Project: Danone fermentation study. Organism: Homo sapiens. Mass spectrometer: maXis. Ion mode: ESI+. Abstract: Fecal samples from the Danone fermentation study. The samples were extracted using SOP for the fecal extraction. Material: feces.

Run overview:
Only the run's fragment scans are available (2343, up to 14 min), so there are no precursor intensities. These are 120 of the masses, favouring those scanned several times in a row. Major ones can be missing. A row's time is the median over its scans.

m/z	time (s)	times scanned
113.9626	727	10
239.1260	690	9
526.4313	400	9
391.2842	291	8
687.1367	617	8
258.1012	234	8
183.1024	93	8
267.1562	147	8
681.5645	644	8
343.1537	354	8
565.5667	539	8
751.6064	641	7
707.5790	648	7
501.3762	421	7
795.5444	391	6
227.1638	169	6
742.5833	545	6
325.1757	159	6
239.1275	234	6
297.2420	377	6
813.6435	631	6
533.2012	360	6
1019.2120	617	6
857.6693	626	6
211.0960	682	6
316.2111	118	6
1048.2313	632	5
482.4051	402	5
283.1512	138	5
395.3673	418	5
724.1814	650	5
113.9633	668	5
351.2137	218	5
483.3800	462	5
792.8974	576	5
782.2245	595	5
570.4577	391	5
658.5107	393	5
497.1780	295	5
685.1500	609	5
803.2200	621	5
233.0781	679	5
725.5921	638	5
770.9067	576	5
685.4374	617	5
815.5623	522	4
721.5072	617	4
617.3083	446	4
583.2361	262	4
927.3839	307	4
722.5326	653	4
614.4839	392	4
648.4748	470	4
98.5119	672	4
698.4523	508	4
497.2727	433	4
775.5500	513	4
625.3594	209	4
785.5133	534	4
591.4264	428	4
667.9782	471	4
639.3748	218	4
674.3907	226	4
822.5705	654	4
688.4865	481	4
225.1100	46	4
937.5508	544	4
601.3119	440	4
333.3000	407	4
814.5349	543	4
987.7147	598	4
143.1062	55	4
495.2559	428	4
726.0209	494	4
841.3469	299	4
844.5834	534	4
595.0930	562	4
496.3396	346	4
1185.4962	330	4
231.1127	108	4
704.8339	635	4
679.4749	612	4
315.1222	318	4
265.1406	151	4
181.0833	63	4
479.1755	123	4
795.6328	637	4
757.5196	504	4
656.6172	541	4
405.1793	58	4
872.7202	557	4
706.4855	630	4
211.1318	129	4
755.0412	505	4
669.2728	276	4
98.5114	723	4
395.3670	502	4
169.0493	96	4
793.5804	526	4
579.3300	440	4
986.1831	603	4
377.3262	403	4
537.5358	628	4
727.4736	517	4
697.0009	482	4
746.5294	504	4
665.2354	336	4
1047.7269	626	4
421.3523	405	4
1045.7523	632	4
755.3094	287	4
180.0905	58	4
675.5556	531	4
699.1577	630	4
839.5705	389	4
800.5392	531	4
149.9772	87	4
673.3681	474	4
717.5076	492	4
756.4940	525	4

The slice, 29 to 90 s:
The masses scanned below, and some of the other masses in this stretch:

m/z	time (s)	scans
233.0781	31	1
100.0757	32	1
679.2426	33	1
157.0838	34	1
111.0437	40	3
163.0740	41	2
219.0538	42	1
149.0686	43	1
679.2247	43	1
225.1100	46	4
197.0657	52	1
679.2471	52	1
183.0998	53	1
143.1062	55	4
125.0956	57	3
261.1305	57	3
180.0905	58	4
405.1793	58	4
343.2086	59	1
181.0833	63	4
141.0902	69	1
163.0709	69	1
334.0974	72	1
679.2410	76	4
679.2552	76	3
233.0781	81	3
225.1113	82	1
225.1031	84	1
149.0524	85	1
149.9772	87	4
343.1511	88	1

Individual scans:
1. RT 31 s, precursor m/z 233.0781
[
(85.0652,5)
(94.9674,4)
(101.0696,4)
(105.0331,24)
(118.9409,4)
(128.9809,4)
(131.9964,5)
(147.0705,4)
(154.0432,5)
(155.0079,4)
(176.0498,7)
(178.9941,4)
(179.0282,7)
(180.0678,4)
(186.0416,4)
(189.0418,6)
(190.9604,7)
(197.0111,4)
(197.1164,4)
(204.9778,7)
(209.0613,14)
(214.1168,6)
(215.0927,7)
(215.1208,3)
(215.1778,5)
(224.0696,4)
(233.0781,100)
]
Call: Tentative composition C11H14NaO4+.

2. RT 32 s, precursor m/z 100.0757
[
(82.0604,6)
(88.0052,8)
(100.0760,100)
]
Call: Tentative composition C5H10NO+. This scan alone may not settle the call.

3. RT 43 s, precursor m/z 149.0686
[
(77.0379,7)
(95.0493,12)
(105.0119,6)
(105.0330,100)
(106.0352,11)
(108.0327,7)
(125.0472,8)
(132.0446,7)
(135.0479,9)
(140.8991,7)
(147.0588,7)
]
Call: Small ions: 95.0493 C6H7O+, 77.0379 C6H5+. Formula: undetermined. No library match.

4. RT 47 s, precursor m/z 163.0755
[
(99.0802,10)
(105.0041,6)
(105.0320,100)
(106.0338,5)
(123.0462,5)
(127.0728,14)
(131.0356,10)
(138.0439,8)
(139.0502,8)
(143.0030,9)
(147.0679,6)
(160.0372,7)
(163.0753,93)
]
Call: Tentative composition C10H11O2+. Some main peaks are unassigned, so the spectrum may be mixed.

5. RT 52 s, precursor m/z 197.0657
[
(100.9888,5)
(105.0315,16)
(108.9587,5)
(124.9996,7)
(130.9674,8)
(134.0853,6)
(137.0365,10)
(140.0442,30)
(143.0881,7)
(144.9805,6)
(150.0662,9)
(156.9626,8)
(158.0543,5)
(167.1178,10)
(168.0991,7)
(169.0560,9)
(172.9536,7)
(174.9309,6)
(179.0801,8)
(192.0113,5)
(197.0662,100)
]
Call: The ion is C7H9N4O3+. This scan alone may not settle the call.

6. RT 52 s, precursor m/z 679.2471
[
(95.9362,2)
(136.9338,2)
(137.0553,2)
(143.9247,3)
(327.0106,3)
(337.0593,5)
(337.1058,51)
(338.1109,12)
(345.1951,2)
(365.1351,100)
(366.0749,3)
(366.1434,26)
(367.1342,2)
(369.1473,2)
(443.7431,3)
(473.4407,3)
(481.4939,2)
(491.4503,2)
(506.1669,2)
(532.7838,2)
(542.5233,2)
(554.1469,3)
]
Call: Tentative composition C35H35N8O5S+. This scan alone may not settle the call. (p = 0.65).
Possible structures for C35H34N8O5S [M+H]+ (probability):
  [C-]#[N+]C(=Cc1cc2c(s1)-c1ccc(N(C)CCOC(=O)NCc3ccc(COc4nc(N)nc5nc[nH]c45)cc3)cc1C2(C)C)C(=O)OC 0.16
  COC(=O)C(C#N)=Cc1cc2c(s1)-c1ccc(N(C)CCOC(=O)NCc3ccc(COc4nc(N)nc5nc[nH]c45)cc3)cc1C2(C)C 0.09
  not listed 0.75

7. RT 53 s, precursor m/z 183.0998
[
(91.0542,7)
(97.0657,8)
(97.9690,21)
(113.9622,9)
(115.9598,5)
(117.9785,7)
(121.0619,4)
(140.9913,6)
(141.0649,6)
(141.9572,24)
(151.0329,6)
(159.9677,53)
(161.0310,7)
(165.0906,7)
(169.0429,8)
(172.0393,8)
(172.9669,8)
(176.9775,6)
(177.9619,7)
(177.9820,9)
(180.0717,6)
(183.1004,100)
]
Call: Likely inorganic or metal-containing ion. This scan alone may not settle the call. (p = 0.75)

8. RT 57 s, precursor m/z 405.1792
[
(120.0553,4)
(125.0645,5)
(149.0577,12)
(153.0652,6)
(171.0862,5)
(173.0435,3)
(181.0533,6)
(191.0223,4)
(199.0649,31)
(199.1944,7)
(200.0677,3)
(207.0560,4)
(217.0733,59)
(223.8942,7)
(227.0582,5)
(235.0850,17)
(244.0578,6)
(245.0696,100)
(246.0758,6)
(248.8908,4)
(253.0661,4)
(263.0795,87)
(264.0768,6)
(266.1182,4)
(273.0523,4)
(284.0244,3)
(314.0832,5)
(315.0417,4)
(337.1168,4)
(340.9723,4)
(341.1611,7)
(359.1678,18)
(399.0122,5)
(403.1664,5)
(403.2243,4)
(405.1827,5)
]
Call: Tentative composition C24H25N2O4+. This scan alone may not settle the call. (p = 0.79).
Peak assignments:
  405.1827: C24H25N2O4+ precursor
  263.0795: C16H11N2O2+ (loss of C8H14O2)
  245.0696: C16H9N2O+ (loss of C8H16O3)
  235.0850: C15H11N2O+ (loss of C9H14O3)
  217.0733: C12H11NO3+•
  153.0652: C7H9N2O2+

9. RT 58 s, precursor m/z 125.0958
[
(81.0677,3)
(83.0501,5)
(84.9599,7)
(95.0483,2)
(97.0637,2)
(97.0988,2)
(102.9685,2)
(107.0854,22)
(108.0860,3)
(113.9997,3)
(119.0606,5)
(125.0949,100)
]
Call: The ion is C8H13O+. This scan alone may not settle the call.

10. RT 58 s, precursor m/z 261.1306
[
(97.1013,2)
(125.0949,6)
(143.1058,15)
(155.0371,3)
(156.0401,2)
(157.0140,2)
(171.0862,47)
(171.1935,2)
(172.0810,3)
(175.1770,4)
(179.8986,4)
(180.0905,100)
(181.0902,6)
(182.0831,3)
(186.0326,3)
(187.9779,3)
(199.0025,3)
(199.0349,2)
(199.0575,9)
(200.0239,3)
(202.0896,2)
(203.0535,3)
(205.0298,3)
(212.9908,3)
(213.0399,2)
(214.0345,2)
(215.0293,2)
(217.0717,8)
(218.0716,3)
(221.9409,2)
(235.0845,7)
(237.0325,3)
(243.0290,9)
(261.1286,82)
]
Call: Tentative composition C10H22NaO6+. This ion alone may not settle the call.

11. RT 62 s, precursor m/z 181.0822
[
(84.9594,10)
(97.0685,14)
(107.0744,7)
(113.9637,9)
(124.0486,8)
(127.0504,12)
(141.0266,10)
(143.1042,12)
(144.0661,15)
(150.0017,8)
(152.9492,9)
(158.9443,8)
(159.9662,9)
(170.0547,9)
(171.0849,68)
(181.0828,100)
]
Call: Tentative composition C8H14NaO3+. This ion alone may not settle the call.

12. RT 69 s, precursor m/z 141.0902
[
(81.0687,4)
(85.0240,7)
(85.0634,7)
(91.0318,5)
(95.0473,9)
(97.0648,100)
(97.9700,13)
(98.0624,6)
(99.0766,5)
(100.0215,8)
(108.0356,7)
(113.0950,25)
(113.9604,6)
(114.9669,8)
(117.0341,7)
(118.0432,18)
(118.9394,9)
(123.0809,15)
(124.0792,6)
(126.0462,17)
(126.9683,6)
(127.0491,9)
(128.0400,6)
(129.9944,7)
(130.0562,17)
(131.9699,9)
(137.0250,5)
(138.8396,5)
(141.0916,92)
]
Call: The ion is C8H13O2+. This scan alone may not settle the call. (p = 0.96).
Peak assignments:
  141.0916: C8H13O2+ precursor
  123.0809: C8H11O+ (loss of H2O)
  113.0950: C7H13O+ (loss of CO)
  97.0648: C6H9O+ (loss of C2H4O)
  81.0687: C6H9+ (loss of C2H4O2)

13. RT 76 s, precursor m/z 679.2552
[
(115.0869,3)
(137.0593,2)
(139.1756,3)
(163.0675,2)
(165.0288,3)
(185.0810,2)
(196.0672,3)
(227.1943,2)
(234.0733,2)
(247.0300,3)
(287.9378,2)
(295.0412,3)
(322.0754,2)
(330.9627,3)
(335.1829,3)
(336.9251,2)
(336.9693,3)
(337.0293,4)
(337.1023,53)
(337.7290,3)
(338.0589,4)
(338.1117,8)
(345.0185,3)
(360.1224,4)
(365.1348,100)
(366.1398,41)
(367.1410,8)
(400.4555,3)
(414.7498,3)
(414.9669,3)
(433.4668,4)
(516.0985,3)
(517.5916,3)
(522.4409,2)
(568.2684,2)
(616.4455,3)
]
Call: Ranked ion formulas (unconfirmed): C28H43N2O17+, score 0.10. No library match.

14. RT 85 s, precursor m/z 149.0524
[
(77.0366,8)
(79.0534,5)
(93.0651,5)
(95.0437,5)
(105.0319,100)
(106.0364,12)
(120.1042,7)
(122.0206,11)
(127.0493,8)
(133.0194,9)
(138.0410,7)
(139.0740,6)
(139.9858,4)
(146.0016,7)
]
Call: Formula: undetermined. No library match.

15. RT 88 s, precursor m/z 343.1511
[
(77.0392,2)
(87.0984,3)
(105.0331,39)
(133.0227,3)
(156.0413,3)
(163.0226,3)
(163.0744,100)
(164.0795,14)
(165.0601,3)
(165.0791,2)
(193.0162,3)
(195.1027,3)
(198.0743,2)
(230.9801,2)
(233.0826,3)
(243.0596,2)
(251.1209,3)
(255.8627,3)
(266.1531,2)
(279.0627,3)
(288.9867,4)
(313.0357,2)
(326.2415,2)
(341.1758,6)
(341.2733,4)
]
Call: Formula: undetermined. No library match.

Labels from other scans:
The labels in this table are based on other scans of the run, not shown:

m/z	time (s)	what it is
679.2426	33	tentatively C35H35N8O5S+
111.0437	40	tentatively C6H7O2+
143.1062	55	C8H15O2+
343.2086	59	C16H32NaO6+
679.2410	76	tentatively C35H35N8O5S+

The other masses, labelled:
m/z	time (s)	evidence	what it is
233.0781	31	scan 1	tentatively C11H14NaO4+
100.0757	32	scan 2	tentatively C5H10NO+
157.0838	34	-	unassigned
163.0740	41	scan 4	tentatively C10H11O2+ (the spectrum may be mixed)
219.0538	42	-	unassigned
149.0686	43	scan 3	unassigned
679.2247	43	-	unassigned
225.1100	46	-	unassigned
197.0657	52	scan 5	probably C7H9N4O3+
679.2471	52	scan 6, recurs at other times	tentatively C35H35N8O5S+ (perhaps background, or a peak's tail)
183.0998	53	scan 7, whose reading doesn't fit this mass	unassigned
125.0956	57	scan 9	probably C8H13O+
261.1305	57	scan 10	tentatively C10H22NaO6+
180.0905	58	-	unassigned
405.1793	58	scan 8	tentatively C24H25N2O4+
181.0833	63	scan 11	tentatively C8H14NaO3+
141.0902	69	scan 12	probably C8H13O2+
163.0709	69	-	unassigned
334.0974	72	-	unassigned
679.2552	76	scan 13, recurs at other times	unassigned (perhaps background, or a peak's tail)
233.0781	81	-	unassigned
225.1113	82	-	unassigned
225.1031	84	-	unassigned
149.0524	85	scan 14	unassigned
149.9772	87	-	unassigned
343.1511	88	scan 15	unassigned